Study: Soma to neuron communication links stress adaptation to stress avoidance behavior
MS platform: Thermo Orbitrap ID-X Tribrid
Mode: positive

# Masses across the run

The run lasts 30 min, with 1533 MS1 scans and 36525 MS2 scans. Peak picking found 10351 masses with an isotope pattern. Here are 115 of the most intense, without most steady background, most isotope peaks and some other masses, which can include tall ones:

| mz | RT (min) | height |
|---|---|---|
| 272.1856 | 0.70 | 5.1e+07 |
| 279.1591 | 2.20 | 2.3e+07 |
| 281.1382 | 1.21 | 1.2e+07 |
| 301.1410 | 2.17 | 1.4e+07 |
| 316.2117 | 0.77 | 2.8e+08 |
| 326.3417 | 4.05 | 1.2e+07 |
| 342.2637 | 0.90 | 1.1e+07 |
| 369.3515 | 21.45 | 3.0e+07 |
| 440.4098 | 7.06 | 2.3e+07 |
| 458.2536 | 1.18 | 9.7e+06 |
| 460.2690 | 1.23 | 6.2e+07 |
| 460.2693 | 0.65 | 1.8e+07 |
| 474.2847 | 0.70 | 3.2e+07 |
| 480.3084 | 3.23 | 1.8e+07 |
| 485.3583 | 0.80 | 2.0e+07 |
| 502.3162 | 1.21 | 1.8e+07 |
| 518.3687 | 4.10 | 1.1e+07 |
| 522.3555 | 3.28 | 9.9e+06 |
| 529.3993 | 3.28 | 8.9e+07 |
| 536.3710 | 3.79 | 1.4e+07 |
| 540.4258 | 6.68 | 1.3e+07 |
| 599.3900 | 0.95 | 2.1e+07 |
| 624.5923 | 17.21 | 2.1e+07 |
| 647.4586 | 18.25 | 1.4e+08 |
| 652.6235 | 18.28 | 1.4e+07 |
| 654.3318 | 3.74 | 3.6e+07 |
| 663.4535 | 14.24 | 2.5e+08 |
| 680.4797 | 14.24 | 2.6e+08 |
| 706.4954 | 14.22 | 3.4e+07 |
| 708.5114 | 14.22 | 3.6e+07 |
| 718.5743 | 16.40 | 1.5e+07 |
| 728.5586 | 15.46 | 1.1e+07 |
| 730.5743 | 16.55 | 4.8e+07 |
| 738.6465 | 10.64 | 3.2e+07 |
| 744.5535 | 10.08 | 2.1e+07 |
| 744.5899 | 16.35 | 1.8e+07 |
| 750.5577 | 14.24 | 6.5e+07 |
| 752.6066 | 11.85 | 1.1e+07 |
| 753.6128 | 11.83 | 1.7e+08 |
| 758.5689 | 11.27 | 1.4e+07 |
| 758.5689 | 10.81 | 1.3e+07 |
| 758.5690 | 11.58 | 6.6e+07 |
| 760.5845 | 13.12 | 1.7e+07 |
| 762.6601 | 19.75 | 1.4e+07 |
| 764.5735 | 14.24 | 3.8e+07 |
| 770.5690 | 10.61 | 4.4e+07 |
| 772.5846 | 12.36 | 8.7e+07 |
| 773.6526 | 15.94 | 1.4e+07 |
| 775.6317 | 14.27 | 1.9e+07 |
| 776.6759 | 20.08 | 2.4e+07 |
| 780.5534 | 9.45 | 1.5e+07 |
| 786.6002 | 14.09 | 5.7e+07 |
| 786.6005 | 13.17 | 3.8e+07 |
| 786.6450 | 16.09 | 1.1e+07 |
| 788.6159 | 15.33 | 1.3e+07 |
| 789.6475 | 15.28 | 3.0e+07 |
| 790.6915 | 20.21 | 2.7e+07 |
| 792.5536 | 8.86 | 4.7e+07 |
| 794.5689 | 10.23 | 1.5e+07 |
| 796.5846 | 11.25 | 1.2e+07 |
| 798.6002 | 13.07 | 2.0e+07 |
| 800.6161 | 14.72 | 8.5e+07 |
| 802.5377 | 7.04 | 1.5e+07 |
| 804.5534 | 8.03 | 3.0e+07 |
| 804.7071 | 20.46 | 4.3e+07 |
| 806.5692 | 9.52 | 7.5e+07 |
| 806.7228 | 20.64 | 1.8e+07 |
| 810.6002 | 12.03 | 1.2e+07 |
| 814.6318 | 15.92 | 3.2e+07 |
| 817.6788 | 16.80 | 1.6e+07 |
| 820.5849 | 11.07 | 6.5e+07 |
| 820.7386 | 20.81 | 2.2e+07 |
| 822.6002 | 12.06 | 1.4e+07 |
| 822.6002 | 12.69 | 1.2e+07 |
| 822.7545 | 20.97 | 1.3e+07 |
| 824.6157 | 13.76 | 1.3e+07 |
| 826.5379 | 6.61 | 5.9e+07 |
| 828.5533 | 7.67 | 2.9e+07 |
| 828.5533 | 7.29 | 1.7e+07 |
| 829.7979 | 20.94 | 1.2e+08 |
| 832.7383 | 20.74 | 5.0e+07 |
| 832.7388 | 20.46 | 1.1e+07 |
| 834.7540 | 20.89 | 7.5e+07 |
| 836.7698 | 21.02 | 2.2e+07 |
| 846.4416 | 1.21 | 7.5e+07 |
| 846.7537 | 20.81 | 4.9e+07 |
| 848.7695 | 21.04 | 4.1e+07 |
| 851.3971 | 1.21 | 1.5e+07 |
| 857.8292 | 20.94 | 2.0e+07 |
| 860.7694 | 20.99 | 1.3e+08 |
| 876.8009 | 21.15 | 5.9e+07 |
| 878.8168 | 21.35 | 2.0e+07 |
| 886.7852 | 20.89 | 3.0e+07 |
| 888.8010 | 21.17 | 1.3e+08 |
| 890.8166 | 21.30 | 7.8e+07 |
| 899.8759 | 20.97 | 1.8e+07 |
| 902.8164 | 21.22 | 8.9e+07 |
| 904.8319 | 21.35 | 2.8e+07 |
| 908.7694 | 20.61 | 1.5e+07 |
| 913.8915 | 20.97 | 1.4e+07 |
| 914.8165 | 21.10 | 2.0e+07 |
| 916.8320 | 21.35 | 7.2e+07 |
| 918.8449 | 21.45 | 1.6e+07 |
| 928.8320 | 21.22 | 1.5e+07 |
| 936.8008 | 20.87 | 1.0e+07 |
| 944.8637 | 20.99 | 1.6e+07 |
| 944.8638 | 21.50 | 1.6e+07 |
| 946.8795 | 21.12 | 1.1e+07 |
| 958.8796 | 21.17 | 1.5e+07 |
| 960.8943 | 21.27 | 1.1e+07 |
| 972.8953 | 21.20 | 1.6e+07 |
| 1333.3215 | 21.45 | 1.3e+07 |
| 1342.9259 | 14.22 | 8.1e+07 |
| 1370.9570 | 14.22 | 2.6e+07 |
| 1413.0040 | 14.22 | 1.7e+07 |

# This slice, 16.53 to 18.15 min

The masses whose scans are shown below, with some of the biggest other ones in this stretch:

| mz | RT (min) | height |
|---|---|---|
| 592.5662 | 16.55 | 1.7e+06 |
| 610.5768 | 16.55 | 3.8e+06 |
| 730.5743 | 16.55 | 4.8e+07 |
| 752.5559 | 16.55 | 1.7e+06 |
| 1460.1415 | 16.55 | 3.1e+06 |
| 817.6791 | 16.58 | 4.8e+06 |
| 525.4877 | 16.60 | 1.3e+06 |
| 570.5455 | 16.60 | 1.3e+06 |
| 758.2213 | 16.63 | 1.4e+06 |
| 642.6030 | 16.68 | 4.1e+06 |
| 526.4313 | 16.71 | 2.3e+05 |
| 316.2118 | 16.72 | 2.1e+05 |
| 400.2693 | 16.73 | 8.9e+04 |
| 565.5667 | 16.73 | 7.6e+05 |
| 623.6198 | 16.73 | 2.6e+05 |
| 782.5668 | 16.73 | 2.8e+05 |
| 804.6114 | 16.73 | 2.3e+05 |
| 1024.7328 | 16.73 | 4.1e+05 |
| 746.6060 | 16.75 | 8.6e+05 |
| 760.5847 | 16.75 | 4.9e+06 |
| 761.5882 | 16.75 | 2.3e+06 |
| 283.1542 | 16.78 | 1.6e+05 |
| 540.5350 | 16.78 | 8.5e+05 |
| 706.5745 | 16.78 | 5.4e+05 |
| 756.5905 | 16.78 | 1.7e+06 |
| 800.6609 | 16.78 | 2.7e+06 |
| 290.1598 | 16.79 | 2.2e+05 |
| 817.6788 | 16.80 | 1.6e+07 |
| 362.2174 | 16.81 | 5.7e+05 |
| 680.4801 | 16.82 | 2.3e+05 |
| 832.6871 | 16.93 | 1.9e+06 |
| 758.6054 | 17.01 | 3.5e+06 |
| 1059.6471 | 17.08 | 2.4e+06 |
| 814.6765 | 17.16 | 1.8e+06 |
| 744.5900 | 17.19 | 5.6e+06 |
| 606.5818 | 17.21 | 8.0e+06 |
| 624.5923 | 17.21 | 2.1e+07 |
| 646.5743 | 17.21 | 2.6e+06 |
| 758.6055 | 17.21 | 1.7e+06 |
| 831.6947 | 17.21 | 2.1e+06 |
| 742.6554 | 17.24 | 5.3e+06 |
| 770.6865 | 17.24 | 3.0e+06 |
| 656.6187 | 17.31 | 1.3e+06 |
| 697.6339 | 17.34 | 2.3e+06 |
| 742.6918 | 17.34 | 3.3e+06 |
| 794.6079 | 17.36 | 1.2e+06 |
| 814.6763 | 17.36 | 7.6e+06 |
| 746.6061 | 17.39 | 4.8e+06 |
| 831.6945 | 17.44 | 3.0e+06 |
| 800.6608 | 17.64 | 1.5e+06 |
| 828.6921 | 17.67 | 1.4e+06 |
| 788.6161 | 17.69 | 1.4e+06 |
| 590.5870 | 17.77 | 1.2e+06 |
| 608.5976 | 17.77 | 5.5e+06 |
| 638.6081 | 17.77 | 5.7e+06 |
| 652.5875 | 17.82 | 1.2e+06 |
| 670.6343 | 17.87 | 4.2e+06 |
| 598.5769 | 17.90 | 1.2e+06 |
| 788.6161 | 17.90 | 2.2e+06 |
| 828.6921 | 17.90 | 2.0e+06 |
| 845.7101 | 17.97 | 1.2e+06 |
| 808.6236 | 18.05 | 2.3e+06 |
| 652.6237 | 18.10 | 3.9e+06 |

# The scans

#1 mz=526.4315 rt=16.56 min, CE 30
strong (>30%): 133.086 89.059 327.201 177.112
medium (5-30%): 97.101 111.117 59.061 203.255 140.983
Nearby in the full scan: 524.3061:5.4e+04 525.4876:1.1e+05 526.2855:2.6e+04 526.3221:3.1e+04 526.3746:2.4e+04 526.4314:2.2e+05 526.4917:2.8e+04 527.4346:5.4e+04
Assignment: Likely formula C27H56O8 ([M+NH4]+, ion C27H60NO8+).
Candidates for C27H56O8 [M+NH4]+, with the chance of each: 19% CCCCCCCCCCCCCOCCOCCOCCOCCOCCOCCOCCO; 10% CCCCCCCCCCCC(C)OCCOCCOCCOCCOCCOCCOCCO (in silico); 71% not listed
Annotated peaks: 97.101 C7H13+; 111.117 C8H15+; 327.201 C14H31O8+

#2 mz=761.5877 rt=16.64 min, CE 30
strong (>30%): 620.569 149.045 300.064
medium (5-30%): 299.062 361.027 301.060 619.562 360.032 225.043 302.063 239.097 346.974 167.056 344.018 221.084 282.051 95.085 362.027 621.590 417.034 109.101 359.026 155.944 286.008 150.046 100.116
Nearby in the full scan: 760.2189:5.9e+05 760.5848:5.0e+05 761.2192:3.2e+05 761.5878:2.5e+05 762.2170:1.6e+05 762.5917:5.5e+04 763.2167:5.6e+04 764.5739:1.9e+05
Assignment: The ion is C42H83NO8P+. What was isolated is the M+1 isotope of that ion. The spectrum may be mixed.

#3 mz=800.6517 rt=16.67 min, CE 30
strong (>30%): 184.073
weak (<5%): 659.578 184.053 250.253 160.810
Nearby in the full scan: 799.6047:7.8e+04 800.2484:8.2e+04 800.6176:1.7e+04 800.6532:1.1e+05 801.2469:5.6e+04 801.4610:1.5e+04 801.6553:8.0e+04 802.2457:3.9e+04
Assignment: Likely the lipid PC O-38:2 (C46H90NO7P, [M+H]+). The spectrum may be mixed.
Annotated peaks: 184.073 C5H15NO4P+

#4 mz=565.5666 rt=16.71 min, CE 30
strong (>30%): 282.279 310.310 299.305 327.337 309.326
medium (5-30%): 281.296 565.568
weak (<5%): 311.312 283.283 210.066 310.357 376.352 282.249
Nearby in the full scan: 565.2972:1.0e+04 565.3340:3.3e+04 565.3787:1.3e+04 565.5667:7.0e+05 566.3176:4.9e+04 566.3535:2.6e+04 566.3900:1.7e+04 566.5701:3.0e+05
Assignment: [M+H]+ of C36H72N2O2; probably N-[2-(hexadecanoylamino)ethyl]octadecanamide, CCCCCCCCCCCCCCCCCC(=O)NCCNC(=O)CCCCCCCCCCCCCCC or a near isomer. Likely class: Fatty Acyls.
Annotated peaks: 281.296 C18H37N2+; 282.279 C18H36NO+; 299.305 C18H39N2O+; 309.326 C20H41N2+; 310.310 C20H40NO+; 327.337 C20H43N2O+; 565.568 C36H73N2O2+ precursor

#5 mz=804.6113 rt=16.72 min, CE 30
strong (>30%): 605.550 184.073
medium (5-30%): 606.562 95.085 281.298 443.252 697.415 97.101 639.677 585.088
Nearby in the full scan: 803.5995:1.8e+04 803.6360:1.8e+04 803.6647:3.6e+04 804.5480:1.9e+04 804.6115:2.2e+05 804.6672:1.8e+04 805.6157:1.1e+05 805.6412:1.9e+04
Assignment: Ion formula probably C44H87NO9P+.
Annotated peaks: 95.085 C7H11+; 97.101 C7H13+; 184.073 C5H15NO4P+; 605.550 C39H73O4+; 606.562 C42H72NO+

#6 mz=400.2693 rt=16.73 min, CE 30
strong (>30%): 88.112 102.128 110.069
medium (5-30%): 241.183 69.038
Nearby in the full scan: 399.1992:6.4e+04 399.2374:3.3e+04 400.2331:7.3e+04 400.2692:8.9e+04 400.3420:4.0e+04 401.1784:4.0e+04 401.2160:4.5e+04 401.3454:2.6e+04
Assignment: Ion formula probably C21H38NO6+. A better scan would help confirm this. The spectrum may be mixed.
Annotated peaks: 88.112 C5H14N+; 102.128 C6H16N+

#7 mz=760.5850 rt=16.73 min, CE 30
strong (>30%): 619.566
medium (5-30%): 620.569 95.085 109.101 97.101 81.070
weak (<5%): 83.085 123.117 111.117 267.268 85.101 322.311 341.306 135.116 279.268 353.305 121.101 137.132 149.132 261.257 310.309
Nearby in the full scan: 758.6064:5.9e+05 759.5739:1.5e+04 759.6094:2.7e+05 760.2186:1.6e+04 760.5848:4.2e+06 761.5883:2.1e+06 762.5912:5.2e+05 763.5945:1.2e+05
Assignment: Level 3: PE 37:1 | C42H82NO8P | [M+H]+.
Annotated peaks: 81.070 C6H9+; 83.085 C6H11+; 95.085 C7H11+; 97.101 C7H13+; 109.101 C8H13+; 619.566 C40H75O4+

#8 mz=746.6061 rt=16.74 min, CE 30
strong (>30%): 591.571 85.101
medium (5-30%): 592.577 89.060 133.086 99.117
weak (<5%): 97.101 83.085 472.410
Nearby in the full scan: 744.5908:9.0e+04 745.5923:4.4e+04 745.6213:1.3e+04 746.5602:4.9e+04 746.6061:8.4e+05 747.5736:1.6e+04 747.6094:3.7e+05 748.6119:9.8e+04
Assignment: Ion formula probably C42H85NO7P+.
Annotated peaks: 83.085 C6H11+; 85.101 C6H13+; 97.101 C7H13+; 99.117 C7H15+; 591.571 C39H75O3+

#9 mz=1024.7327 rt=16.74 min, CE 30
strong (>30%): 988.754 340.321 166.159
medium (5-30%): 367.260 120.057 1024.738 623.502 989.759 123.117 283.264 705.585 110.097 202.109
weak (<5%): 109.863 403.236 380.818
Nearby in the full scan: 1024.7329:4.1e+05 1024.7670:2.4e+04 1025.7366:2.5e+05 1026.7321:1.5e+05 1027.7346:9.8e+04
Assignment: Mass differences fit HCl to 988.754. Low-mass fragments fit 166.159 C11H20N+, 123.117 C9H15+, 110.097 C7H12N+.

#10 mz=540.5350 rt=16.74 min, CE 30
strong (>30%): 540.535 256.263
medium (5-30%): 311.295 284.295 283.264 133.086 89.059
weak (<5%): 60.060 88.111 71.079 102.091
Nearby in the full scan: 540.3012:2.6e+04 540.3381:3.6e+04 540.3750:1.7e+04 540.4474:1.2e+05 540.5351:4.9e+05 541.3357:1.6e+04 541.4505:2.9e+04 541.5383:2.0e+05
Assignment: The ion is C34H70NO3+.
Annotated peaks: 88.111 C5H14N+; 102.091 C5H12NO+; 256.263 C16H34NO+; 284.295 C18H38NO+; 311.295 C20H39O2+; 540.535 C34H70NO3+ precursor

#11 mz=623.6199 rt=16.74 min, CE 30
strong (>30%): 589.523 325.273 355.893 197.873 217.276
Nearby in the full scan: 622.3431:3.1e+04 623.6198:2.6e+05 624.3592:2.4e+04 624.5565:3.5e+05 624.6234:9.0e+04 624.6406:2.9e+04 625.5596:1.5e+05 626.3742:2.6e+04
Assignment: Likely inorganic or metal-containing ion.

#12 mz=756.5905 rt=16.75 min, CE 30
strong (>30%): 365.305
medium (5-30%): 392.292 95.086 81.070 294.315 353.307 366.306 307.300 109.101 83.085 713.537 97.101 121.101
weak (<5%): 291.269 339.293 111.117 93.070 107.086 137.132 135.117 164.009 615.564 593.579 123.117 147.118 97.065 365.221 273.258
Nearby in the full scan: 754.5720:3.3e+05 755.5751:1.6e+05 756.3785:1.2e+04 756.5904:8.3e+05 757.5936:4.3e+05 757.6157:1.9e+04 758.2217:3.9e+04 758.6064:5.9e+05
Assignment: Likely formula C43H82NO7P ([M+H]+, ion C43H83NO7P+).
Annotated peaks: 81.070 C6H9+; 83.085 C6H11+; 95.086 C7H11+; 97.101 C7H13+; 109.101 C8H13+; 121.101 C9H13+; 294.315 C20H40N+; 365.305 C23H41O3+; 392.292 C20H43NO4P+

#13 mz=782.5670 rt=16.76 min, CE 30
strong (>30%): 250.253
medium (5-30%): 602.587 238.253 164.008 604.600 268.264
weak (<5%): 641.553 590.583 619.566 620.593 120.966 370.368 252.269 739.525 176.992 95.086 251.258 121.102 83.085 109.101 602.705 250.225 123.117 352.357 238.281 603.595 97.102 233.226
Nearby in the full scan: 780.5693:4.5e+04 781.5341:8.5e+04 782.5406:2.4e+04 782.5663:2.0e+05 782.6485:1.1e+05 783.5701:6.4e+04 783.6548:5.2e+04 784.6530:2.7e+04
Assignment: Lipid PE 37:1 (C42H82NO8P, [M+Na]+); chains and positions are not fixed. This ion alone may not settle the call.
Annotated peaks: 164.008 C2H8NNaO4P+; 238.253 C16H32N+; 250.253 C17H32N+; 268.264 C17H34NO+; 590.583 C37H77NNaO2+; 602.587 C40H76NO2+; 619.566 C40H75O4+

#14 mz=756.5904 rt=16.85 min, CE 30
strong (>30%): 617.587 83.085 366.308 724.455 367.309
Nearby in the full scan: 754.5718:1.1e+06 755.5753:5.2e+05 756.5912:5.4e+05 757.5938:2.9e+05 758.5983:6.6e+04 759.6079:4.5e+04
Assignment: Likely the lipid PE 38:1 (C43H84NO8P, [M+H-H2O]+).
Annotated peaks: 83.085 C6H11+; 617.587 C41H77O3+

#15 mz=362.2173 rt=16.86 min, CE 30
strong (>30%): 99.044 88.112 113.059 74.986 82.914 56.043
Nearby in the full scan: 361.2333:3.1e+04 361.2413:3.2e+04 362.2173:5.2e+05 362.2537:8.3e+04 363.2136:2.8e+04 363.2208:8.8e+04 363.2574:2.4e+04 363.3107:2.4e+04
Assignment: Ion formula probably C17H32NO7+. A better scan would help confirm this.
Annotated peaks: 99.044 C5H7O2+; 113.059 C6H9O2+

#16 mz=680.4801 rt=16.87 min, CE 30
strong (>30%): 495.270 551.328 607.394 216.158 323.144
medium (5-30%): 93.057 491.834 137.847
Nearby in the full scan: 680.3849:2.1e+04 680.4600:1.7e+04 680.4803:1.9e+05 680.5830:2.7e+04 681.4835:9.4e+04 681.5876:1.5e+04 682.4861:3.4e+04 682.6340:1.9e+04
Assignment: Ion formula probably C42H67NO4P+. A better scan would help confirm this.

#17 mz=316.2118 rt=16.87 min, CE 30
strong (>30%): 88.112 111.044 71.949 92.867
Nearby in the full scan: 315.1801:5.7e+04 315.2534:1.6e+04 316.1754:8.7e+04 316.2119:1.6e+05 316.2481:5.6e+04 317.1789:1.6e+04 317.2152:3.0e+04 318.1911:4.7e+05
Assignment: Ion formula probably C16H30NO5+. The spectrum may be mixed.
Annotated peaks: 88.112 C5H14N+; 111.044 C6H7O2+

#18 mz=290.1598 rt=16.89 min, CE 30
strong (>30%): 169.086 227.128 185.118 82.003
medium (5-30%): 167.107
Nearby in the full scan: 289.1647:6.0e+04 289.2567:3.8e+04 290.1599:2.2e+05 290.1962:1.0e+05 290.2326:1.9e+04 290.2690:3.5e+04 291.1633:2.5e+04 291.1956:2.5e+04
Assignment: Likely formula C13H20O6 ([M+NH4]+, ion C13H24NO6+). A better scan would help confirm this.
Annotated peaks: 167.107 C10H15O2+; 169.086 C9H13O3+; 185.118 C10H17O3+; 227.128 C12H19O4+ (CH5NO2 lost)

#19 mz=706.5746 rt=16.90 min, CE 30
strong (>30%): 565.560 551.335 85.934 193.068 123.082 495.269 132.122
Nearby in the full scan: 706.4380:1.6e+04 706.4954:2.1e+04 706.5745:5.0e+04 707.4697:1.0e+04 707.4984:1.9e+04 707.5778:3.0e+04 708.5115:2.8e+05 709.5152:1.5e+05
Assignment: Ion formula probably C39H81NO7P+. A better scan would help confirm this. Some main peaks are unassigned, so the spectrum may be mixed.

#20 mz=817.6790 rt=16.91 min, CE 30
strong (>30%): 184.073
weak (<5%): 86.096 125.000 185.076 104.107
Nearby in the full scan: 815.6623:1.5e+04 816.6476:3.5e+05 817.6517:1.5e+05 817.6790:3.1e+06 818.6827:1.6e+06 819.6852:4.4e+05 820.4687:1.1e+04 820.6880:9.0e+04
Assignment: Ion formula probably C46H94N2O7P+.
Annotated peaks: 184.073 C5H15NO4P+

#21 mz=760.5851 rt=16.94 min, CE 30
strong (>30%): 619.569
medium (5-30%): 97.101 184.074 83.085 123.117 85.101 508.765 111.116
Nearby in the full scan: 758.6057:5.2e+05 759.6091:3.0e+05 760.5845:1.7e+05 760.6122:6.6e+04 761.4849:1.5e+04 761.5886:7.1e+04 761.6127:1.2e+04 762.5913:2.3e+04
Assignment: Ion formula probably C42H83NO8P+. A better scan would help confirm this.

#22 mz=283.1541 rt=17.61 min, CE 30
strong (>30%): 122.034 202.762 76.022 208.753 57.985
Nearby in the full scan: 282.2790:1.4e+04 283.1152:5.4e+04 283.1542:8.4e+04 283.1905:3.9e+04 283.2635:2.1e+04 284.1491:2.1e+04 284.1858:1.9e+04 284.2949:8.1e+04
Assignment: Ion formula probably C15H23O5+. This ion alone may not settle the call. Some main peaks are unassigned, so the spectrum may be mixed. The spectrum may be mixed.

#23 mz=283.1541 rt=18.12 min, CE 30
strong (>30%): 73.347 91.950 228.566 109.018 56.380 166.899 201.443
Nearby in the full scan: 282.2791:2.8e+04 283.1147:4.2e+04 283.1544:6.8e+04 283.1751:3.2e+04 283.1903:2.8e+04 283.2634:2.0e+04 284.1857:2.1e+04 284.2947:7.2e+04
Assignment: Ion formula probably C15H23O5+. This ion alone may not settle the call. Some main peaks are unassigned, so the spectrum may be mixed. The spectrum may be mixed.

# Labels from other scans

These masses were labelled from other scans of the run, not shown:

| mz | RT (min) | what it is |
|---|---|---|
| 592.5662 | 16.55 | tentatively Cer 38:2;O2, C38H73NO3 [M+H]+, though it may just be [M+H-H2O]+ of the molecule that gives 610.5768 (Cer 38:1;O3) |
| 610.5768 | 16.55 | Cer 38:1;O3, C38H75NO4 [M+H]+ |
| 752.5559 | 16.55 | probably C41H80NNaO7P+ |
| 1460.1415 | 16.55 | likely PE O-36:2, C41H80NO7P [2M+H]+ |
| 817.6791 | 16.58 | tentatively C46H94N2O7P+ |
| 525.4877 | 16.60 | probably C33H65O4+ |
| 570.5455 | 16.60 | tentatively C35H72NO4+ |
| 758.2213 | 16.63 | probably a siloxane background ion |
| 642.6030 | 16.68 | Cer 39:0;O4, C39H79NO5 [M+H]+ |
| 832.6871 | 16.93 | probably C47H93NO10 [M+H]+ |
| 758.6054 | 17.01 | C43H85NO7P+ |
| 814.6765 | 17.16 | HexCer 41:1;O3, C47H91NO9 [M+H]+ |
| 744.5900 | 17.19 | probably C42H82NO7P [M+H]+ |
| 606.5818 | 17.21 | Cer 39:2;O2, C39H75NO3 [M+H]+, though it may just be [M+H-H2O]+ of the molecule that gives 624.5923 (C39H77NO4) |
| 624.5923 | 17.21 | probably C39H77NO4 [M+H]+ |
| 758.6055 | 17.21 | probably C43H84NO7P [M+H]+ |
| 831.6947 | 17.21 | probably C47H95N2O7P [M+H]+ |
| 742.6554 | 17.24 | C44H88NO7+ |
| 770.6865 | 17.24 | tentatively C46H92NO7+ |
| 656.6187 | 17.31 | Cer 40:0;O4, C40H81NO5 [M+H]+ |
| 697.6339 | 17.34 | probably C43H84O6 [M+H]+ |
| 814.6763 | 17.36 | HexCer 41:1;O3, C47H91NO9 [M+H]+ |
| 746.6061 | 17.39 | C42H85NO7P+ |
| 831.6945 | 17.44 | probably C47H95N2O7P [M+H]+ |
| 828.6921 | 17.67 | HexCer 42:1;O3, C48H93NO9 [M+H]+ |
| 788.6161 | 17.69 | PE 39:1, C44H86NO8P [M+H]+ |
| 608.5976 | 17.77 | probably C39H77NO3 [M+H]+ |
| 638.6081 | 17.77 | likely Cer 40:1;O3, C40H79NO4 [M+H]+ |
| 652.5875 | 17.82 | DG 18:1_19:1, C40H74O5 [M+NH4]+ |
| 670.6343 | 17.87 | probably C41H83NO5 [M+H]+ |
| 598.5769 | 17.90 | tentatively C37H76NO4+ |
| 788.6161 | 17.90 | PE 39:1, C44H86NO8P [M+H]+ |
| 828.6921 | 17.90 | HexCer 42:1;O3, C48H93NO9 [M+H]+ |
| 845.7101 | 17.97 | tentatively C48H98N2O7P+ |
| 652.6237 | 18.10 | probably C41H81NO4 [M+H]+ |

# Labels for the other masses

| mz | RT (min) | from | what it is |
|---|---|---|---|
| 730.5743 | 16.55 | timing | probably [M+H]+ of the molecule that gives 1460.1415 (likely PE O-36:2) |
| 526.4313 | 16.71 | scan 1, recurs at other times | probably C27H56O8 [M+NH4]+ (perhaps background, or a peak's tail) |
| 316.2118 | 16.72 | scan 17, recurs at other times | tentatively C16H30NO5+ (the spectrum may be mixed) (perhaps background, or a peak's tail) |
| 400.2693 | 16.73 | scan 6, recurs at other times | tentatively C21H38NO6+ (the spectrum may be mixed) (perhaps background, or a peak's tail) |
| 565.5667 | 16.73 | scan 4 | likely N-[2-(hexadecanoylamino)ethyl]octadecanamide or an isomer, C36H72N2O2 [M+H]+, usually a lab contaminant |
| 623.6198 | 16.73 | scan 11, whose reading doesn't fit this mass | unlabelled |
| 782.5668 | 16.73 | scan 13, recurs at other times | likely PE 37:1, C42H82NO8P [M+Na]+ (perhaps background, or a peak's tail) |
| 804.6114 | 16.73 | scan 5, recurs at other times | tentatively C44H87NO9P+ (perhaps background, or a peak's tail) |
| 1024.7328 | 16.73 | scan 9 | unlabelled |
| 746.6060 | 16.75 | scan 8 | tentatively C42H85NO7P+ |
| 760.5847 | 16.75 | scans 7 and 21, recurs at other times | PE 37:1, C42H82NO8P [M+H]+ (perhaps background, or a peak's tail) |
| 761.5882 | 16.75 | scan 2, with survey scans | probably an isotope peak of 760.5847 |
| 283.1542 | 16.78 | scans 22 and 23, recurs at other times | tentatively C15H23O5+ (the spectrum may be mixed) (perhaps background, or a peak's tail) |
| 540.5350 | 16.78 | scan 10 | C34H70NO3+ |
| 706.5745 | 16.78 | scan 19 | tentatively C39H81NO7P+ (the spectrum may be mixed) |
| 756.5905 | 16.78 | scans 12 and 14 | likely PE 38:1, C43H84NO8P [M+H-H2O]+ |
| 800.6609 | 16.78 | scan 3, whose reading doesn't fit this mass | unlabelled |
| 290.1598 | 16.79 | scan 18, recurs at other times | probably C13H20O6 [M+NH4]+ (perhaps background, or a peak's tail) |
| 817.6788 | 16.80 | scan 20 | tentatively C46H94N2O7P+ |
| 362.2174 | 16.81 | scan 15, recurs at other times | tentatively C17H32NO7+ (perhaps background, or a peak's tail) |
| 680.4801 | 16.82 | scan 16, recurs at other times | tentatively C42H67NO4P+ (perhaps background, or a peak's tail) |
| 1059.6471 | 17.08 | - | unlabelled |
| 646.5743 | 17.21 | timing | probably [M+Na]+ of the molecule that gives 624.5923 (C39H77NO4) |
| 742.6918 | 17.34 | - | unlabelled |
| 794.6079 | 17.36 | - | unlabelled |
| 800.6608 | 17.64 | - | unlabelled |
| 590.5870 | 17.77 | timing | probably [M+H-H2O]+ of the molecule that gives 608.5976 (C39H77NO3) |
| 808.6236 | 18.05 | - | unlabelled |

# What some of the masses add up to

- At 16.55 min, 2 masses probably come from one molecule, likely PE O-36:2 (C41H80NO7P): 1460.1415 [2M+H]+ and 730.5743 [M+H]+.
- At 17.21 min, 2 masses probably come from one molecule, C39H77NO4: 624.5923 [M+H]+ and 646.5743 [M+Na]+.
- At 17.77 min, 2 masses probably come from one molecule, C39H77NO3: 608.5976 [M+H]+ and 590.5870 [M+H-H2O]+.